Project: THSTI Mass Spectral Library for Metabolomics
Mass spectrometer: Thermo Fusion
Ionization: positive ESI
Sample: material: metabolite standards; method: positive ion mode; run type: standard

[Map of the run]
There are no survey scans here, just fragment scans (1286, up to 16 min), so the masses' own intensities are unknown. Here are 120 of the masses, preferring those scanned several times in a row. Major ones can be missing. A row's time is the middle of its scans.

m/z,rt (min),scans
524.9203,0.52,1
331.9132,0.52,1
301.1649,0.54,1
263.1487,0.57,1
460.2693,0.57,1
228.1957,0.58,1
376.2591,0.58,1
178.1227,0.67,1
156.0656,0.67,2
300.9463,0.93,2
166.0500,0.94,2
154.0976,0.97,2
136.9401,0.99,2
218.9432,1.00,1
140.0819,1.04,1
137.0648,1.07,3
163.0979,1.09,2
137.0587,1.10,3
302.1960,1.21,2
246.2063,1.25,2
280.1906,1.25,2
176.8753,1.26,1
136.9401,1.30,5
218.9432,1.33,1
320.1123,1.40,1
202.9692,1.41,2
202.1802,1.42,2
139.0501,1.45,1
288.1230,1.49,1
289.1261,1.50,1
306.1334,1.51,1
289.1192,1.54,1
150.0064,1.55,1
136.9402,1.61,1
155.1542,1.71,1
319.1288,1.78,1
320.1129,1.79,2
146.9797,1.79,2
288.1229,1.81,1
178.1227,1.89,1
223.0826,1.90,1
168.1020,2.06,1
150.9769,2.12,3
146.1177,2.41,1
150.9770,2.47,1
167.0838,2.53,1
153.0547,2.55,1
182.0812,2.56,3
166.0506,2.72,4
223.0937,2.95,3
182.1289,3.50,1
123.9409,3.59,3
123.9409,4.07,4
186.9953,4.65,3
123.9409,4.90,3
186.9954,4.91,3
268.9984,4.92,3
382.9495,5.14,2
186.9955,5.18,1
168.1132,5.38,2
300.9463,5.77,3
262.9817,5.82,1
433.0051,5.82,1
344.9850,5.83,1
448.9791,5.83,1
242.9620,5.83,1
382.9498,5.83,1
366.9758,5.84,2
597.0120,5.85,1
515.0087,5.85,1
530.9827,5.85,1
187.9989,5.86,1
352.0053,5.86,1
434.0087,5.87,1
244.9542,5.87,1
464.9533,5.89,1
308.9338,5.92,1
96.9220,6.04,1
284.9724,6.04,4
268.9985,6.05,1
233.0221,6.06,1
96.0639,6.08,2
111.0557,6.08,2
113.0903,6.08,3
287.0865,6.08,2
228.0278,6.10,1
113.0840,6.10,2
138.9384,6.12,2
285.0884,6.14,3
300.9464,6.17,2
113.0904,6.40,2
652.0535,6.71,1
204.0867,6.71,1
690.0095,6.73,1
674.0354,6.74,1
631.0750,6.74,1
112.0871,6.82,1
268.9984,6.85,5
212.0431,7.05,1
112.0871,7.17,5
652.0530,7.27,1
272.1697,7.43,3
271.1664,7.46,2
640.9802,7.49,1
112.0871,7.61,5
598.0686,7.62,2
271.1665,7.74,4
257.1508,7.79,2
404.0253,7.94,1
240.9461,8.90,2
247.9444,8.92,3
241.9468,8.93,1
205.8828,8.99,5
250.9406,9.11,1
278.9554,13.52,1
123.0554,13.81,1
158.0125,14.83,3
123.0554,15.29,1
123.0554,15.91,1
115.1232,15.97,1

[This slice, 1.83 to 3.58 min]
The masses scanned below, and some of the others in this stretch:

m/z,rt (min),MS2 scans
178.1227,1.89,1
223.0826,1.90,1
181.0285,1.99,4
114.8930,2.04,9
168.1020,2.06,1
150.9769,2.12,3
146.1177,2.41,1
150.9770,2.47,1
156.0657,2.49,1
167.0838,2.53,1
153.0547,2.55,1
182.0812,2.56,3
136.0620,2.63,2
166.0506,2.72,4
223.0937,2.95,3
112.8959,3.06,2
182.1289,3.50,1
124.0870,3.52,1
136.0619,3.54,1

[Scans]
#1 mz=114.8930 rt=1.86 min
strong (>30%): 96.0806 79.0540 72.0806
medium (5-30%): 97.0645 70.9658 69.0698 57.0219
Unknown.

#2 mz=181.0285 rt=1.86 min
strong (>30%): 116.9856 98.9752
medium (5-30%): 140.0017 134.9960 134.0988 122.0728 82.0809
Reads as inorganic or metal-containing ion. Estimated probability 0.80.

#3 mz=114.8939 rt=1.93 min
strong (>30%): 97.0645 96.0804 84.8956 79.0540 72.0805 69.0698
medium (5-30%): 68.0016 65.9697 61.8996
Unknown.

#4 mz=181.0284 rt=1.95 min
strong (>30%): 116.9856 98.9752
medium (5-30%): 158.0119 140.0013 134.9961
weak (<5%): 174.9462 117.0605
Probably not a sample metabolite as such: calcium adduct ion, CaC6H9N2O2+. Estimated probability 0.89.

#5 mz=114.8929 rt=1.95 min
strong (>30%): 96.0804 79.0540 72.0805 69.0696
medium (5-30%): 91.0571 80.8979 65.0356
No annotation.

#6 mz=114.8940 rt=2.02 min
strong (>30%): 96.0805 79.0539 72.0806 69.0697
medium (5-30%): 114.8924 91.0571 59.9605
Unknown.

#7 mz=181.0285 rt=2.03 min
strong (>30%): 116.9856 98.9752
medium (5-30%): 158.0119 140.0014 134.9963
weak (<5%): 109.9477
Probably not a sample metabolite as such: calcium adduct ion, CaC6H9N2O2+. Estimated probability 0.89.

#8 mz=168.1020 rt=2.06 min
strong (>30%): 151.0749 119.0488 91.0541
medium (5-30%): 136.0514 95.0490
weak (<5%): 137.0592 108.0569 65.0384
The ion is C9H14NO2+. Estimated probability 1.00. Class: Phenols.
Peak formulas, by exact mass:
m/z 91.0541 C7H7+ loss of C2H7NO2
m/z 95.0490 C6H7O+ loss of C3H7NO
m/z 119.0488 C8H7O+
m/z 151.0749 C9H11O2+ loss of NH3

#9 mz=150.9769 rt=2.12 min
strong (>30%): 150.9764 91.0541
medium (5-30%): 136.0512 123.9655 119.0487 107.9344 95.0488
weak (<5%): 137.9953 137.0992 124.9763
No annotation.

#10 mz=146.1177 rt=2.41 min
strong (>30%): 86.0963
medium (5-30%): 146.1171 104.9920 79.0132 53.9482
The ion is C7H16NO2+. Estimated probability 0.99.
Peak formulas, by exact mass:
m/z 86.0963 C5H12N+ loss of C2H4O2
m/z 146.1171 C7H16NO2+ (precursor)

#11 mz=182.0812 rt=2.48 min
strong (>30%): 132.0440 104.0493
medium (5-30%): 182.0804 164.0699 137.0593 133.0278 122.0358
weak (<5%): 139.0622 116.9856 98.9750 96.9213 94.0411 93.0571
C9H12NO3+; most likely C9H11NO3 as [M+H]+. No structure assigned. Estimated probability 0.88.
Structure candidates for C9H11NO3 [M+H]+, most likely first:
27% 2-amino-1-(4-hydroxy-3-methoxyphenyl)ethanone, COc1cc(C(=O)CN)ccc1O
3% COC1C=CC(=CC#N)C(O)C1O
70% none of these
Peak formulas, by exact mass:
m/z 104.0493 C7H6N+ loss of C2H6O3
m/z 132.0440 C8H6NO+
m/z 133.0278 C8H5O2+
m/z 137.0593 C8H9O2+ loss of CH3NO
m/z 164.0699 C9H10NO2+ loss of H2O
m/z 182.0804 C9H12NO3+ (precursor)

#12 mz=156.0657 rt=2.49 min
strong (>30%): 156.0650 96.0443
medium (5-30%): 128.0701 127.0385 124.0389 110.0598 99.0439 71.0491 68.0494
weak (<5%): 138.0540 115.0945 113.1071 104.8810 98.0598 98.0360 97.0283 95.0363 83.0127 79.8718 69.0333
The ion is C7H10NO3+. Estimated probability 0.99.
Peak formulas, by exact mass:
m/z 68.0494 C4H6N+ loss of C3H4O3
m/z 69.0333 C4H5O+ loss of C3H5NO2
m/z 71.0491 C4H7O+ loss of C3H3NO2
m/z 96.0443 C5H6NO+ loss of C2H4O2
m/z 97.0283 C5H5O2+ loss of C2H5NO
m/z 98.0598 C5H8NO+ loss of C2H2O2
m/z 99.0439 C5H7O2+ loss of C2H3NO
m/z 110.0598 C6H8NO+ loss of CH2O2
m/z 124.0389 C6H6NO2+ loss of CH4O
m/z 127.0385 C6H7O3+ loss of CH3N
m/z 128.0701 C6H10NO2+ loss of CO
m/z 156.0650 C7H10NO3+ (precursor)

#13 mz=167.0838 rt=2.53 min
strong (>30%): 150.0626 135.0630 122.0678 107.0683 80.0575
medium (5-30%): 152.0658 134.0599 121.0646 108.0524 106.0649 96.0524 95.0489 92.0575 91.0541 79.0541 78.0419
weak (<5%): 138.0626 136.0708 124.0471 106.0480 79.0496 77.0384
Fragments with one fitting formula: 91.0541 C7H7+, 79.0541 C6H7+.

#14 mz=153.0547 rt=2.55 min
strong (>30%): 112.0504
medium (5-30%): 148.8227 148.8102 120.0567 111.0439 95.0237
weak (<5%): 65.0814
Tentative composition C8H9O3+. Some main peaks are unassigned, so the spectrum may be mixed.

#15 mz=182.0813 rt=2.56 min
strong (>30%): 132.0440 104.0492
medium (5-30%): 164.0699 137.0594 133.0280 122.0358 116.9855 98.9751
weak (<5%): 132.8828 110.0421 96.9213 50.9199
C9H12NO3+; most likely C9H11NO3 as [M+H]+. No structure assigned. Estimated probability 0.88.
Structure candidates for C9H11NO3 [M+H]+, most likely first:
27% 2-amino-1-(4-hydroxy-3-methoxyphenyl)ethanone, COc1cc(C(=O)CN)ccc1O
3% COC1C=CC(=CC#N)C(O)C1O
70% none of these
Peak formulas, by exact mass:
m/z 104.0492 C7H6N+ loss of C2H6O3
m/z 132.0440 C8H6NO+
m/z 133.0280 C8H5O2+
m/z 137.0594 C8H9O2+ loss of CH3NO
m/z 164.0699 C9H10NO2+ loss of H2O

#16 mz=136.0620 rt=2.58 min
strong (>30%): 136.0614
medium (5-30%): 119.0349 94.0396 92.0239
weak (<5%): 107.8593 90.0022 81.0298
The ion is C5H6N5+. Estimated probability 1.00.
Peak formulas, by exact mass:
m/z 92.0239 C4H2N3+ loss of CH4N2
m/z 94.0396 C4H4N3+ loss of CH2N2
m/z 119.0349 C5H3N4+ loss of NH3
m/z 136.0614 C5H6N5+ (precursor)

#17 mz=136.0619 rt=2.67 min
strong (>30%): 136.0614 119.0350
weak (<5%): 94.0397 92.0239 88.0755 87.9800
The ion is C5H6N5+. Estimated probability 1.00.
Peak formulas, by exact mass:
m/z 92.0239 C4H2N3+ loss of CH4N2
m/z 94.0397 C4H4N3+ loss of CH2N2
m/z 119.0350 C5H3N4+ loss of NH3
m/z 136.0614 C5H6N5+ (precursor)

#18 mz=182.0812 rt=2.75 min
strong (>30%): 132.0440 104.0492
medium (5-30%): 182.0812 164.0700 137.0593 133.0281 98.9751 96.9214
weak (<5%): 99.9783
C9H12NO3+; most likely C9H11NO3 as [M+H]+. No structure assigned. Estimated probability 0.88.
Structure candidates for C9H11NO3 [M+H]+, most likely first:
27% 2-amino-1-(4-hydroxy-3-methoxyphenyl)ethanone, COc1cc(C(=O)CN)ccc1O
3% COC1C=CC(=CC#N)C(O)C1O
70% none of these
Peak formulas, by exact mass:
m/z 104.0492 C7H6N+ loss of C2H6O3
m/z 132.0440 C8H6NO+
m/z 133.0281 C8H5O2+
m/z 137.0593 C8H9O2+ loss of CH3NO
m/z 164.0700 C9H10NO2+ loss of H2O
m/z 182.0812 C9H12NO3+ (precursor)

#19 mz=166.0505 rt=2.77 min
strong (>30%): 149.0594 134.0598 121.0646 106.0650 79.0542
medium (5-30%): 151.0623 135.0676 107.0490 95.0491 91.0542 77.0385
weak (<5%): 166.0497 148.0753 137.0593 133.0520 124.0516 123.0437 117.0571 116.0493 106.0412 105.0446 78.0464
C8H8NO3+; most likely C8H7NO3 as [M+H]+. No structure assigned.

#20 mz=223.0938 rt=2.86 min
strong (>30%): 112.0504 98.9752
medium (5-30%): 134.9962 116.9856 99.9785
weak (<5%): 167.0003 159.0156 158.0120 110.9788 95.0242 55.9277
The ion is C8H11N6O2+. Estimated probability 0.98.
Peak formulas, by exact mass:
m/z 112.0504 C4H6N3O+ loss of C4H5N3O

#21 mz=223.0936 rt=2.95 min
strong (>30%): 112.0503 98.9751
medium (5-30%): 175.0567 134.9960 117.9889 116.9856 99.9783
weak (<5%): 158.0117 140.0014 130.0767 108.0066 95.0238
The ion is C8H11N6O2+. Estimated probability 0.98.
Peak formulas, by exact mass:
m/z 95.0238 C4H3N2O+ loss of C4H8N4O
m/z 112.0503 C4H6N3O+ loss of C4H5N3O

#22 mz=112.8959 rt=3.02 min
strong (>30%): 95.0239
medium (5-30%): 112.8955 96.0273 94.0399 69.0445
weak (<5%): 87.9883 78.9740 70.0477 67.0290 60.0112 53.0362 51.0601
Not annotated.

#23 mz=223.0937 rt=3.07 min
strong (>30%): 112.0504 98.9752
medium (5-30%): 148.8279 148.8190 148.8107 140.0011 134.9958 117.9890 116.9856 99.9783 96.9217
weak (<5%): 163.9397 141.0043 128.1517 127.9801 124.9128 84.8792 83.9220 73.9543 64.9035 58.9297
Tentative composition C8H11N6O2+. The call may need more than this one scan. Estimated probability 0.82.
Peak formulas, by exact mass:
m/z 112.0504 C4H6N3O+ loss of C4H5N3O

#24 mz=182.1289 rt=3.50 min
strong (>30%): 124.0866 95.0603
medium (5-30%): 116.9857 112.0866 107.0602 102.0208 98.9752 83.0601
C9H16N3O+; most likely C9H15N3O as [M+H]+. No structure assigned. Estimated probability 0.99.
Structure candidates for C9H15N3O [M+H]+, most likely first:
21% CC(=O)CCNCCc1c[nH]cn1 (in silico)
79% none of these
Peak formulas, by exact mass:
m/z 83.0601 C4H7N2+ loss of C5H9NO
m/z 95.0603 C5H7N2+ loss of C4H9NO
m/z 107.0602 C6H7N2+ loss of C3H9NO
m/z 112.0866 C5H10N3+ loss of C4H6O
m/z 124.0866 C6H10N3+ loss of C3H6O

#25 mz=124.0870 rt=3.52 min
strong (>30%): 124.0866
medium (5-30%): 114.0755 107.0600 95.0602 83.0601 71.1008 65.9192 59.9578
The ion is C6H10N3+. May be an in-source fragment. Estimated probability 1.00.
Peak formulas, by exact mass:
m/z 83.0601 C4H7N2+ loss of C2H3N
m/z 95.0602 C5H7N2+ loss of CH3N
m/z 107.0600 C6H7N2+ loss of NH3
m/z 124.0866 C6H10N3+ (precursor)

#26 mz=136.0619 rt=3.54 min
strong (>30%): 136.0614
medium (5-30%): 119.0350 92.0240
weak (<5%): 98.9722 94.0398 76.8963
The ion is C5H6N5+. Estimated probability 1.00.
Peak formulas, by exact mass:
m/z 92.0240 C4H2N3+ loss of CH4N2
m/z 94.0398 C4H4N3+ loss of CH2N2
m/z 119.0350 C5H3N4+ loss of NH3
m/z 136.0614 C5H6N5+ (precursor)

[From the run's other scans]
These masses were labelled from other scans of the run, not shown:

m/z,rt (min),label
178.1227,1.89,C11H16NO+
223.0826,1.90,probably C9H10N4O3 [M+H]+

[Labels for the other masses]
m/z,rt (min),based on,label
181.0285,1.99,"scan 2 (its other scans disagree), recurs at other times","probably an inorganic or metal-containing ion (perhaps background, or a peak's tail)"
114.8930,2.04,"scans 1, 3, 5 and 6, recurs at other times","no label (perhaps background, or a peak's tail)"
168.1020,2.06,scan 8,C9H14NO2+
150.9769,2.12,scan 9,no label
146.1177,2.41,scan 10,C7H16NO2+
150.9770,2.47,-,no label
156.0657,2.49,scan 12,C7H10NO3+
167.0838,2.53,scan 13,no label
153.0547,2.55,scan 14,tentatively C8H9O3+ (the spectrum may be mixed)
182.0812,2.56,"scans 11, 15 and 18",probably C9H11NO3 [M+H]+
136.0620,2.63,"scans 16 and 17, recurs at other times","C5H6N5+ (perhaps background, or a peak's tail)"
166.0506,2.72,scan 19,probably C8H7NO3 [M+H]+
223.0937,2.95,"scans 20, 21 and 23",C8H11N6O2+
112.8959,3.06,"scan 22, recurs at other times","no label (perhaps background, or a peak's tail)"
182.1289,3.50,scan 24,probably C9H15N3O [M+H]+
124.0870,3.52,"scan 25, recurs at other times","C6H10N3+ (perhaps background, or a peak's tail)"
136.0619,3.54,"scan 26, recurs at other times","C5H6N5+ (perhaps background, or a peak's tail)"